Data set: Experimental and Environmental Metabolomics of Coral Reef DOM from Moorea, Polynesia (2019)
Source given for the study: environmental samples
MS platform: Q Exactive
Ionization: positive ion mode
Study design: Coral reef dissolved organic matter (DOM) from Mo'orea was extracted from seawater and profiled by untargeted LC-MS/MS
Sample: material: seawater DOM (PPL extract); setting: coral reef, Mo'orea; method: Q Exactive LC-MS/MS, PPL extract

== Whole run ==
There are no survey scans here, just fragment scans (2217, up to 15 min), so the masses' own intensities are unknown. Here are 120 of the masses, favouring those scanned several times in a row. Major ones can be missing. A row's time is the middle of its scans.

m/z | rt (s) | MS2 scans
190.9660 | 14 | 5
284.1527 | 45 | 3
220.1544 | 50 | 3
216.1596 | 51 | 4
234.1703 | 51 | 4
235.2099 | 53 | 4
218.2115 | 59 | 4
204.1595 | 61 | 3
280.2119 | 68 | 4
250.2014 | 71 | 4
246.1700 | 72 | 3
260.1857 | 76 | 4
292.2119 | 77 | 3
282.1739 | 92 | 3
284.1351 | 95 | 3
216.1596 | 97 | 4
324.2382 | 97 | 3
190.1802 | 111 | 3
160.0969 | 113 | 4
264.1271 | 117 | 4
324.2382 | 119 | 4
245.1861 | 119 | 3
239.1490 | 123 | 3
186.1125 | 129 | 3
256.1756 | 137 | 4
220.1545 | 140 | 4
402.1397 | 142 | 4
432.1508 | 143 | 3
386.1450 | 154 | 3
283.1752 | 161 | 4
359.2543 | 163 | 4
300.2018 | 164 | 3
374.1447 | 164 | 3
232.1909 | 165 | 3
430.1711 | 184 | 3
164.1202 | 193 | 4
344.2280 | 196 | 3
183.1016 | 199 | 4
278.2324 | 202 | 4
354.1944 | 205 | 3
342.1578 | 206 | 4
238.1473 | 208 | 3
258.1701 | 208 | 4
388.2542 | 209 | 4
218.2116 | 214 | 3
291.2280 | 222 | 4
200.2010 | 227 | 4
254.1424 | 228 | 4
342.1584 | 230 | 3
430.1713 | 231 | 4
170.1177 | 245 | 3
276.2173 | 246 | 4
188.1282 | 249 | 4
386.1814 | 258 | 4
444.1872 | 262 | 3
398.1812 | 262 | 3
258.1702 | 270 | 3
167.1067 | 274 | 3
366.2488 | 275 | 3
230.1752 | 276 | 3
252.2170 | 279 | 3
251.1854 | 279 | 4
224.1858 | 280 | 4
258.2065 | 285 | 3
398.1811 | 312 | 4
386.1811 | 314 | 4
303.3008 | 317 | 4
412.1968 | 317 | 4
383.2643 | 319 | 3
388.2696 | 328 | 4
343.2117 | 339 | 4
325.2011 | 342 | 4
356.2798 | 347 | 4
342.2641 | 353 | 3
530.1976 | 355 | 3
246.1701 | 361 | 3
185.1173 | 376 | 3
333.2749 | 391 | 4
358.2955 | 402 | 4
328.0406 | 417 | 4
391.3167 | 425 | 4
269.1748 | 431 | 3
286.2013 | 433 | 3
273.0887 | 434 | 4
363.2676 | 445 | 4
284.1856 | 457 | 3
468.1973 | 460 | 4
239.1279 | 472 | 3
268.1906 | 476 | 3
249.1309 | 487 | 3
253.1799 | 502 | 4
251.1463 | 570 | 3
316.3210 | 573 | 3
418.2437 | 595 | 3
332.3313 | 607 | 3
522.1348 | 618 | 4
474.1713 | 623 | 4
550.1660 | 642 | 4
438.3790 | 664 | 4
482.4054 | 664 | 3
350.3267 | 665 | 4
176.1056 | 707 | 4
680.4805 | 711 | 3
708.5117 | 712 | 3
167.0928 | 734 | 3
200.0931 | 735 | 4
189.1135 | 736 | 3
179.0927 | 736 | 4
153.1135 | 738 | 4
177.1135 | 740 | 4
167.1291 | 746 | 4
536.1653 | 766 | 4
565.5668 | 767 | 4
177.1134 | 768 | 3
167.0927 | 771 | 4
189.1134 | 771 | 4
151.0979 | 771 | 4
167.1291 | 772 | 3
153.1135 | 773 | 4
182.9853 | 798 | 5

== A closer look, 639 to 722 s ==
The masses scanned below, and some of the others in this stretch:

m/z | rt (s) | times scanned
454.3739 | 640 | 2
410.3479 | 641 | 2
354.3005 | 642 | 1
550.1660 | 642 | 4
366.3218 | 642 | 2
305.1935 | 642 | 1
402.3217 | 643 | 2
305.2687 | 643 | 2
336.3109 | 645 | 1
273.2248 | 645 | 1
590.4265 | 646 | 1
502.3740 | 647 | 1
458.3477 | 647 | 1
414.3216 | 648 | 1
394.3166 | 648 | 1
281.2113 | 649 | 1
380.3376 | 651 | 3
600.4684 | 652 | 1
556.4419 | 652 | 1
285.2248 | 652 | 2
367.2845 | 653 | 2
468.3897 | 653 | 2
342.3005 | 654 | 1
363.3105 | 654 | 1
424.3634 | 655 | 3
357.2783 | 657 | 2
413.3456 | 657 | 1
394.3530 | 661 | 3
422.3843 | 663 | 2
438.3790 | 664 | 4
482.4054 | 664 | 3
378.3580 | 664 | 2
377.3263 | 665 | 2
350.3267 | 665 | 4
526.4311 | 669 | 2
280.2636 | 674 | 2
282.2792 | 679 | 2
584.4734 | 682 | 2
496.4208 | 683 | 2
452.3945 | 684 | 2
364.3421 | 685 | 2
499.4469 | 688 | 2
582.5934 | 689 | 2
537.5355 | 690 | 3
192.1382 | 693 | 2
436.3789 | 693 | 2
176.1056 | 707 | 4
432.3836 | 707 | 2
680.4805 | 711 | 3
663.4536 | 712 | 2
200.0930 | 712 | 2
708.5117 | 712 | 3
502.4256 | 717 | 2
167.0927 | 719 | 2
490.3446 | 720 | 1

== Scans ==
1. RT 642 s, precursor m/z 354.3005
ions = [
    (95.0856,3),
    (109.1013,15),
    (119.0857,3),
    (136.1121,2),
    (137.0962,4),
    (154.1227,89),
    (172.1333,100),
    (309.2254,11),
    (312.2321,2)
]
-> Tentatively 2-[1-[(dodecanoylamino)methyl]cyclohexyl]acetic acid, CCCCCCCCCCCC(=O)NCC1(CC(=O)O)CCCCC1 or a related isomer (C21H39NO3, [M+H]+). (p = 0.50).
Annotated peaks: 109.1013 C8H13+; 137.0962 C9H13O+; 154.1227 C9H16NO+; 172.1333 C9H18NO2+

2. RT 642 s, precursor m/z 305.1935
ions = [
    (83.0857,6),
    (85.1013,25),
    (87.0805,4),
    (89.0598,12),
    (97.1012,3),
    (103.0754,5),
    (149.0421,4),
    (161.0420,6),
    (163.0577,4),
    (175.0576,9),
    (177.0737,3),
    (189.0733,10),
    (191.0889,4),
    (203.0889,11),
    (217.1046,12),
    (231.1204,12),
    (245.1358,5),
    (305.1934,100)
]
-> Ranked ion formulas (unconfirmed): C19H29OS+ 0.26. Fragments with one fitting formula: 103.0754 C5H11O2+, 97.1012 C7H13+, 89.0598 C4H9O2+, 87.0805 C5H11O+, 85.1013 C6H13+, 83.0857 C6H11+.

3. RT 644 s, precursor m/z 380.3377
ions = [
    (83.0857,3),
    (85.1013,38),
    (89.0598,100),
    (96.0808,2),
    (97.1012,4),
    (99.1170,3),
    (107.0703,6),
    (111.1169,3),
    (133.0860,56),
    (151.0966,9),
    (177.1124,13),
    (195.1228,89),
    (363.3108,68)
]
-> Losses from the precursor: NH3 to 363.3108. Fragments with one fitting formula: 151.0966 C6H15O4+, 133.0860 C6H13O3+, 107.0703 C4H11O3+, 89.0598 C4H9O2+, 85.1013 C6H13+.

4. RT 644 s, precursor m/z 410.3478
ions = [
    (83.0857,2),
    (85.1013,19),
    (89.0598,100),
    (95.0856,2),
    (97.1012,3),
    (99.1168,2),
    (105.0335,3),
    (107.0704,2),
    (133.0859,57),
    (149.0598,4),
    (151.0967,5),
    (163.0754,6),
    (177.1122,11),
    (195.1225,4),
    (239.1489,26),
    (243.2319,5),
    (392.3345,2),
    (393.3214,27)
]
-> Tentatively 2-[2-[2-[2-(2-undecoxyethoxy)ethoxy]ethoxy]ethoxy]ethanol, CCCCCCCCCCCOCCOCCOCCOCCOCCO or a related isomer (C21H44O6, [M+NH4]+). (p = 0.65). Class: Organooxygen compounds.
Annotated peaks: 85.1013 C6H13+; 151.0967 C6H15O4+; 195.1225 C8H19O5+; 239.1489 C10H23O6+; 393.3214 C21H45O6+ (NH3 lost)

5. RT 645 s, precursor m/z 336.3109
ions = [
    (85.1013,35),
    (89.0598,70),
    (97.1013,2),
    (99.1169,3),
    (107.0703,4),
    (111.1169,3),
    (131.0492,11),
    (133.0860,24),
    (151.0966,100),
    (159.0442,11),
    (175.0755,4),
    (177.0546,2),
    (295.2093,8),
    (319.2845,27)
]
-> Likely Triethylene Glycol Monododecyl Ether, CCCCCCCCCCCCOCCOCCOCCO or a close isomer (C18H38O4, [M+NH4]+). (p = 0.72). Class: Organooxygen compounds.
Annotated peaks: 85.1013 C6H13+; 107.0703 C4H11O3+; 151.0966 C6H15O4+; 319.2845 C18H39O4+ (NH3 lost)

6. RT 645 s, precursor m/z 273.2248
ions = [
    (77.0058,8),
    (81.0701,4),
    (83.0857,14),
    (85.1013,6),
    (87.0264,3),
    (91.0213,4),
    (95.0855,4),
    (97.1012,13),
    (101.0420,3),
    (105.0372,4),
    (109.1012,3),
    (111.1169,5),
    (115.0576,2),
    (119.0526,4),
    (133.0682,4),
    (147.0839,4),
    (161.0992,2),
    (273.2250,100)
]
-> Likely formula C16H32OS ([M+H]+, ion C16H33OS+). (p = 0.90).
Annotated peaks: 77.0058 C2H5OS+; 81.0701 C6H9+; 83.0857 C6H11+; 85.1013 C6H13+; 87.0264 C4H7S+; 91.0213 C3H7OS+; 95.0855 C7H11+; 97.1012 C7H13+; 101.0420 C5H9S+; 105.0372 C4H9OS+; 109.1012 C8H13+; 111.1169 C8H15+; 115.0576 C6H11S+; 119.0526 C5H11OS+; 133.0682 C6H13OS+; 147.0839 C7H15OS+; 161.0992 C8H17OS+; 273.2250 precursor

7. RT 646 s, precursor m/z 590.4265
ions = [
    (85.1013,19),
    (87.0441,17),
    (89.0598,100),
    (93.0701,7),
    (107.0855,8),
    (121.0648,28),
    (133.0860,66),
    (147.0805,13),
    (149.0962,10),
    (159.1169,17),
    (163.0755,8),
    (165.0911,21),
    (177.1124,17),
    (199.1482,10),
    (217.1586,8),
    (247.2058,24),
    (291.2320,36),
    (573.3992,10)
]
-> Tentatively CCCCCCCCCc1ccc(OCCOCCOCCOCCOCCOCCOCCOCCO)cc1 or a related isomer (C31H56O9, [M+NH4]+). (p = 0.52). Class: Phenol ethers.
Candidates for C31H56O9 [M+NH4]+, with the chance of each: 0.30 CCCCCCCCCc1ccc(OCCOCCOCCOCCOCCOCCOCCOCCO)cc1; 0.20 CCCCCCC(C)(C)c1ccc(OCCOCCOCCOCCOCCOCCOCCOCCO)cc1; 0.50 something else
Annotated peaks: 85.1013 C6H13+; 87.0441 C4H7O2+; 93.0701 C7H9+; 107.0855 C8H11+; 121.0648 C8H9O+; 147.0805 C10H11O+; 149.0962 C10H13O+; 159.1169 C12H15+; 163.0755 C10H11O2+; 165.0911 C10H13O2+; 199.1482 C15H19+; 217.1586 C15H21O+; 247.2058 C17H27O+; 291.2320 C19H31O2+; 573.3992 C31H57O9+ (NH3 lost)

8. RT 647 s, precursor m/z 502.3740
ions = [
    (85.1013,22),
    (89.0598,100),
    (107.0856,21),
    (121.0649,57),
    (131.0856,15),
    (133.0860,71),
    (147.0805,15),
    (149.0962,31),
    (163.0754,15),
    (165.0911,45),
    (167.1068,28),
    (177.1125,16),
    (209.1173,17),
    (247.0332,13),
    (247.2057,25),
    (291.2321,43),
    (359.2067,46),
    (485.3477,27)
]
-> Likely formula C27H48O7 ([M+NH4]+, ion C27H52NO7+). (p = 0.98). Class: Benzene and substituted derivatives.
Candidates for C27H48O7 [M+NH4]+, with the chance of each: 0.21 CCCCCCC(C)(C)c1ccc(OCCOCCOCCOCCOCCOCCO)cc1; 0.14 CCCCCCCCCc1ccc(OCCOCCOCCOCCOCCOCCO)cc1; 0.65 something else
Annotated peaks: 85.1013 C6H13+; 107.0856 C8H11+; 121.0649 C8H9O+; 131.0856 C10H11+; 147.0805 C10H11O+; 149.0962 C10H13O+; 163.0754 C10H11O2+; 165.0911 C10H13O2+; 167.1068 C10H15O2+; 209.1173 C12H17O3+; 247.2057 C17H27O+; 359.2067 C18H31O7+; 485.3477 C27H49O7+ (NH3 lost)

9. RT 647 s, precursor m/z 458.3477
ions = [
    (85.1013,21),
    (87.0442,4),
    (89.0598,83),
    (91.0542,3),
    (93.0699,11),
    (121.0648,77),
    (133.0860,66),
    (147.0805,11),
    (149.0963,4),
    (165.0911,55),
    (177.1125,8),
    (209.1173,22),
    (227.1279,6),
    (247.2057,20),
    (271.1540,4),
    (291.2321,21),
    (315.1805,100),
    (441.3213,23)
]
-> Likely formula C25H44O6 ([M+NH4]+, ion C25H48NO6+). (p = 1.00). Class: Benzene and substituted derivatives.
Candidates for C25H44O6 [M+NH4]+, with the chance of each: 0.28 CCCCCCC(C)(C)c1ccc(OCCOCCOCCOCCOCCO)cc1; 0.14 CCCCCCCCCc1ccc(OCCOCCOCCOCCOCCO)cc1; 0.58 something else
Annotated peaks: 85.1013 C6H13+; 93.0699 C7H9+; 121.0648 C8H9O+; 147.0805 C10H11O+; 149.0963 C10H13O+; 165.0911 C10H13O2+; 209.1173 C12H17O3+; 227.1279 C12H19O4+; 247.2057 C17H27O+; 271.1540 C14H23O5+; 315.1805 C16H27O6+; 441.3213 C25H45O6+ (NH3 lost)

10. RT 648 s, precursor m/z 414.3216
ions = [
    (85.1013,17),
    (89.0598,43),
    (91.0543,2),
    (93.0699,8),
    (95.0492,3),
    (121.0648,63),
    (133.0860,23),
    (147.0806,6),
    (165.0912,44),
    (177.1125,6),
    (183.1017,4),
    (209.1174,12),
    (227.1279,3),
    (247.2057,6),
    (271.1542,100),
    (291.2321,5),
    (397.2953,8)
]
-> Likely formula C23H40O5 ([M+NH4]+, ion C23H44NO5+). (p = 1.00).
Annotated peaks: 85.1013 C6H13+; 93.0699 C7H9+; 121.0648 C8H9O+; 147.0806 C10H11O+; 165.0912 C10H13O2+; 183.1017 C10H15O3+; 209.1174 C12H17O3+; 271.1542 C14H23O5+; 397.2953 C23H41O5+ (NH3 lost)

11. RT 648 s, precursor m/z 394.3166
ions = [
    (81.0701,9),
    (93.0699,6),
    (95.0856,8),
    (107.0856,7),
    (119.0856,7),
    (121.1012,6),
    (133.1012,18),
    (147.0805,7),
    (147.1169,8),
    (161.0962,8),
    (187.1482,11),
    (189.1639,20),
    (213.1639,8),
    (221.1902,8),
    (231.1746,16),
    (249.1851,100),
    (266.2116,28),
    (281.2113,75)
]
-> Tentative composition C20H44NO6+. This scan alone may not settle the call.

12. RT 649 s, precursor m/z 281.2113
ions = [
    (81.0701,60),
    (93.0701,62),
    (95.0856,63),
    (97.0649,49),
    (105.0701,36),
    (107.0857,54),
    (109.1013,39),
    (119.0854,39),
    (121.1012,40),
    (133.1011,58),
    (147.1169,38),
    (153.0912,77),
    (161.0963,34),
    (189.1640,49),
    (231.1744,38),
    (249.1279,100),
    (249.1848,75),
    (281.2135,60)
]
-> The ion is C17H29O3+. (p = 0.99).
Annotated peaks: 81.0701 C6H9+; 93.0701 C7H9+; 95.0856 C7H11+; 97.0649 C6H9O+; 105.0701 C8H9+; 107.0857 C8H11+; 109.1013 C8H13+; 119.0854 C9H11+; 121.1012 C9H13+; 133.1011 C10H13+; 147.1169 C11H15+; 153.0912 C9H13O2+; 189.1640 C14H21+ (C3H8O3 lost); 231.1744 C16H23O+; 249.1848 C16H25O2+ (CH4O lost); 281.2135 precursor

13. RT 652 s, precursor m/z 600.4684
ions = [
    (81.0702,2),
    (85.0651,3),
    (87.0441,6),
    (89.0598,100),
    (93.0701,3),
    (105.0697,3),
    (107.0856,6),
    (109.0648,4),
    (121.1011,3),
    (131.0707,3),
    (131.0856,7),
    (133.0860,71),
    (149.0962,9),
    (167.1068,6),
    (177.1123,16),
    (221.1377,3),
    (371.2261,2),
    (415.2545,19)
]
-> Likely Polidocanol, CCCCCCCCCCCCOCCOCCOCCOCCOCCOCCOCCOCCOCCO or a close isomer (C30H62O10, [M+NH4]+). (p = 0.83). Class: Organooxygen compounds.
Annotated peaks: 87.0441 C4H7O2+; 89.0598 C4H9O2+; 107.0856 C8H11+; 131.0856 C10H11+; 133.0860 C6H13O3+; 149.0962 C10H13O+; 167.1068 C10H15O2+; 177.1123 C8H17O4+; 415.2545 C18H39O10+

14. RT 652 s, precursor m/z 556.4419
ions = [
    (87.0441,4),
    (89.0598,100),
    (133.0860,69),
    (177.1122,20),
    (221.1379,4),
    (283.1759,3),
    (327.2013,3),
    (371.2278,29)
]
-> Likely Octaethylene glycol monododecyl ether, CCCCCCCCCCCCOCCOCCOCCOCCOCCOCCOCCOCCO or a close isomer (C28H58O9, [M+NH4]+). (p = 0.74). Class: Organooxygen compounds.
Annotated peaks: 87.0441 C4H7O2+; 89.0598 C4H9O2+; 133.0860 C6H13O3+; 177.1122 C8H17O4+; 371.2278 C16H35O9+

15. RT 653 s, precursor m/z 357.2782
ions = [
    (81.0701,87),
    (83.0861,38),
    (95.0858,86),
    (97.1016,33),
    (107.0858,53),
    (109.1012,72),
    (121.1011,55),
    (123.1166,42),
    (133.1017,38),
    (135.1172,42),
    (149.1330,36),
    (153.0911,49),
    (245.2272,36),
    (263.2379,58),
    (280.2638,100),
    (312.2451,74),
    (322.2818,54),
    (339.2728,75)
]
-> Tentative composition C24H37O2+. This scan alone may not settle the call. (p = 0.83).
Annotated peaks: 81.0701 C6H9+; 83.0861 C6H11+; 95.0858 C7H11+; 97.1016 C7H13+; 107.0858 C8H11+; 109.1012 C8H13+; 121.1011 C9H13+; 123.1166 C9H15+; 133.1017 C10H13+; 135.1172 C10H15+; 149.1330 C11H17+; 153.0911 C9H13O2+; 245.2272 C18H29+; 263.2379 C18H31O+ (C6H6O lost); 312.2451 C22H32O+•

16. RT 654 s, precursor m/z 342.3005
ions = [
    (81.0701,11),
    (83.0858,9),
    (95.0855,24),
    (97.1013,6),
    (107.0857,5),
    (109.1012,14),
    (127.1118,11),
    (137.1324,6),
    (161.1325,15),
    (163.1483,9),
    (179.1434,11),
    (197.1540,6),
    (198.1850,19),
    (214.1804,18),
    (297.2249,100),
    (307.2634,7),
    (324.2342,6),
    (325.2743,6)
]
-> The ion is C20H40NO3+. (p = 0.91).
Annotated peaks: 81.0701 C6H9+; 83.0858 C6H11+; 95.0855 C7H11+; 97.1013 C7H13+; 107.0857 C8H11+; 109.1012 C8H13+; 127.1118 C8H15O+; 137.1324 C10H17+; 161.1325 C12H17+; 163.1483 C12H19+; 179.1434 C12H19O+; 197.1540 C12H21O2+; 198.1850 C12H24NO+; 214.1804 C12H24NO2+; 307.2634 C20H35O2+ (H2O + NH3 lost); 325.2743 C20H37O3+ (NH3 lost)

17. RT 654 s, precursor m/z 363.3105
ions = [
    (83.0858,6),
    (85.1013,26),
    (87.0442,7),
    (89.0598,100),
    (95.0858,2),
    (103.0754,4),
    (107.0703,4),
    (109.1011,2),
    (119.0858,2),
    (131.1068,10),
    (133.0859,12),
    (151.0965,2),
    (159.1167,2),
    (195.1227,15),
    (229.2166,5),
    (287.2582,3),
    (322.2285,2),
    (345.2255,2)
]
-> Tentatively 3,6,9,12-Tetraoxatetracosan-1-ol, CCCCCCCCCCCCOCCOCCOCCOCCO or a related isomer (C20H42O5, [M+H]+). (p = 0.57). Class: Organooxygen compounds.
Candidates for C20H42O5 [M+H]+, with the chance of each: 0.30 3,6,9,12-Tetraoxatetracosan-1-ol, CCCCCCCCCCCCOCCOCCOCCOCCO; 0.03 2-[2-[2-[2-(3-methylundecoxy)ethoxy]ethoxy]ethoxy]ethanol, CCCCCCCCC(C)CCOCCOCCOCCOCCO; 0.67 something else
Annotated peaks: 83.0858 C6H11+; 85.1013 C6H13+; 87.0442 C4H7O2+; 131.1068 C7H15O2+; 195.1227 C8H19O5+; 229.2166 C14H29O2+

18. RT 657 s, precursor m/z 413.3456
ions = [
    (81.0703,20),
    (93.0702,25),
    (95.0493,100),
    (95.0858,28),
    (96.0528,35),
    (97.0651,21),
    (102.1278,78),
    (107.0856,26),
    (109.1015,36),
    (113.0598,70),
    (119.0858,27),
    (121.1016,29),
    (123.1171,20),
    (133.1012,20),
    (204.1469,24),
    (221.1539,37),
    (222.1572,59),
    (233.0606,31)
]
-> Tentative composition C24H46NO4+. The selected precursor is its M+1 isotope peak. (p = 0.89)

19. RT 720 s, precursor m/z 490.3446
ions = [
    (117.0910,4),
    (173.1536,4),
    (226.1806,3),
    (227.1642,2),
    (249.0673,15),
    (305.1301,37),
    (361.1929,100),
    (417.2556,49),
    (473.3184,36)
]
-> Tentative composition C29H49NO3P+. (p = 0.78). Class: Benzene and substituted derivatives.
Annotated peaks: 249.0673 C13H14O3P+; 305.1301 C17H22O3P+; 361.1929 C21H30O3P+; 417.2556 C25H38O3P+ (C4H11N lost); 473.3184 C29H46O3P+ (NH3 lost)

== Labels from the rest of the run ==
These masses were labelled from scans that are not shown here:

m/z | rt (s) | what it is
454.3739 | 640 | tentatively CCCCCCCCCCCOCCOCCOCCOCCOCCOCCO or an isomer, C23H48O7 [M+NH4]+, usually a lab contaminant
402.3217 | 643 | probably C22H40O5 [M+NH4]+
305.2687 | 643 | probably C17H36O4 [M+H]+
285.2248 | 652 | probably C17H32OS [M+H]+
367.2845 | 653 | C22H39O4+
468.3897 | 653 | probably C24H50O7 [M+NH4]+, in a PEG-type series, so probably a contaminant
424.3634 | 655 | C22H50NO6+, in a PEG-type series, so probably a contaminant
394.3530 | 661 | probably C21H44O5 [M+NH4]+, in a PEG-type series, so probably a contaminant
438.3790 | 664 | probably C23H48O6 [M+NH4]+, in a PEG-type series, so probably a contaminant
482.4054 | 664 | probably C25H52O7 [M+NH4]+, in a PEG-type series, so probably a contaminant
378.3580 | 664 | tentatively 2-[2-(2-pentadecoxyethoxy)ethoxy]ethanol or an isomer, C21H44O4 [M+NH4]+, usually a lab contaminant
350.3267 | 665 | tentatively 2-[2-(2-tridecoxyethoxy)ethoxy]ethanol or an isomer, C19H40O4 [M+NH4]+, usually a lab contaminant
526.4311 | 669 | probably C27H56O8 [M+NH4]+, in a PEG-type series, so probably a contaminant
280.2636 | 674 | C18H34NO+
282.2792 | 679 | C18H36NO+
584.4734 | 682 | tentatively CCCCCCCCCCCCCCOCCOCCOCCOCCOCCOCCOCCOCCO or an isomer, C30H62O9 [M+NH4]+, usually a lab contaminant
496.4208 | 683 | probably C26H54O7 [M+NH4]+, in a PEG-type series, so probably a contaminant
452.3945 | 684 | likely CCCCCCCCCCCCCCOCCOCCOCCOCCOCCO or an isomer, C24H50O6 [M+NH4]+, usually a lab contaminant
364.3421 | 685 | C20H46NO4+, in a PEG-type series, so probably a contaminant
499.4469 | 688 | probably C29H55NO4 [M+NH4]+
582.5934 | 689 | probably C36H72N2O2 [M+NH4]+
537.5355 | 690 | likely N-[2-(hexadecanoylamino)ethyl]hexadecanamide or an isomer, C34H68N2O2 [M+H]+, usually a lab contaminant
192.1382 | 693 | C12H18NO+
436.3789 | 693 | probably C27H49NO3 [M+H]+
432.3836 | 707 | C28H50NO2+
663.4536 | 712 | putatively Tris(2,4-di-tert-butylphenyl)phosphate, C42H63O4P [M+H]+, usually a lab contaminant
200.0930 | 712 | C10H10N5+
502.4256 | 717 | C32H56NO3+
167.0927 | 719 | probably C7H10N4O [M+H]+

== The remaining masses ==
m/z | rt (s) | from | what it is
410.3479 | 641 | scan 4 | tentatively 2-[2-[2-[2-(2-undecoxyethoxy)ethoxy]ethoxy]ethoxy]ethanol or an isomer, C21H44O6 [M+NH4]+, usually a lab contaminant
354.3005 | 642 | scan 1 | tentatively 2-[1-[(dodecanoylamino)methyl]cyclohexyl]acetic acid or an isomer, C21H39NO3 [M+H]+
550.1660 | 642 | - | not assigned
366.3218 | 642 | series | probably an ethoxylated polymer, one of a series 44.026 Da apart in neutral mass
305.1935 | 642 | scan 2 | not assigned
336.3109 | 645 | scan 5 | likely Triethylene Glycol Monododecyl Ether or an isomer, C18H38O4 [M+NH4]+, usually a lab contaminant
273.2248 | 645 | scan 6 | probably C16H32OS [M+H]+
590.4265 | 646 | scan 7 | tentatively CCCCCCCCCc1ccc(OCCOCCOCCOCCOCCOCCOCCOCCO)cc1 or an isomer, C31H56O9 [M+NH4]+, usually a lab contaminant
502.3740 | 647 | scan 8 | probably C27H48O7 [M+NH4]+
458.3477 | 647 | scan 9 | probably C25H44O6 [M+NH4]+
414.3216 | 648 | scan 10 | probably C23H40O5 [M+NH4]+
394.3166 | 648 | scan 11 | tentatively C20H44NO6+
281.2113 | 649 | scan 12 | C17H29O3+
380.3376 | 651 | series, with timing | probably [M+NH4]+ of the molecule that gives 363.3105 (tentatively 3,6,9,12-Tetraoxatetracosan-1-ol or an isomer), usually a lab contaminant
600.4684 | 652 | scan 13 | likely Polidocanol or an isomer, C30H62O10 [M+NH4]+, usually a lab contaminant
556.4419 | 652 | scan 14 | likely Octaethylene glycol monododecyl ether or an isomer, C28H58O9 [M+NH4]+, usually a lab contaminant
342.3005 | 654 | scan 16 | C20H40NO3+
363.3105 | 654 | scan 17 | tentatively 3,6,9,12-Tetraoxatetracosan-1-ol or an isomer, C20H42O5 [M+H]+, usually a lab contaminant
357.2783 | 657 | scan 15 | tentatively C24H37O2+
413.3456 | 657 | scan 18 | perhaps an isotope peak of C24H46NO4+
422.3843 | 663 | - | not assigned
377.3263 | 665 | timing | probably [M+H]+ of the molecule that gives 394.3530 (C21H44O5), in a PEG-type series, so probably a contaminant
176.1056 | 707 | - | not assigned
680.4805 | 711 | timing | probably [M+NH4]+ of the molecule that gives 663.4536 (putatively Tris(2,4-di-tert-butylphenyl)phosphate), usually a lab contaminant
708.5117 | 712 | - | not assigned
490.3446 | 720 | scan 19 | tentatively C29H49NO3P+

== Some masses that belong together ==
- At 654 s, 2 masses probably come from one molecule, tentatively 3,6,9,12-Tetraoxatetracosan-1-ol or an isomer (C20H42O5), usually a lab contaminant: 363.3105 [M+H]+ and 380.3376 [M+NH4]+.
- At 661 s, 2 masses probably come from one molecule, C21H44O5, in a PEG-type series, so probably a contaminant: 394.3530 [M+NH4]+ and 377.3263 [M+H]+.
- At 712 s, 2 masses probably come from one molecule, putatively Tris(2,4-di-tert-butylphenyl)phosphate (C42H63O4P), usually a lab contaminant: 663.4536 [M+H]+ and 680.4805 [M+NH4]+.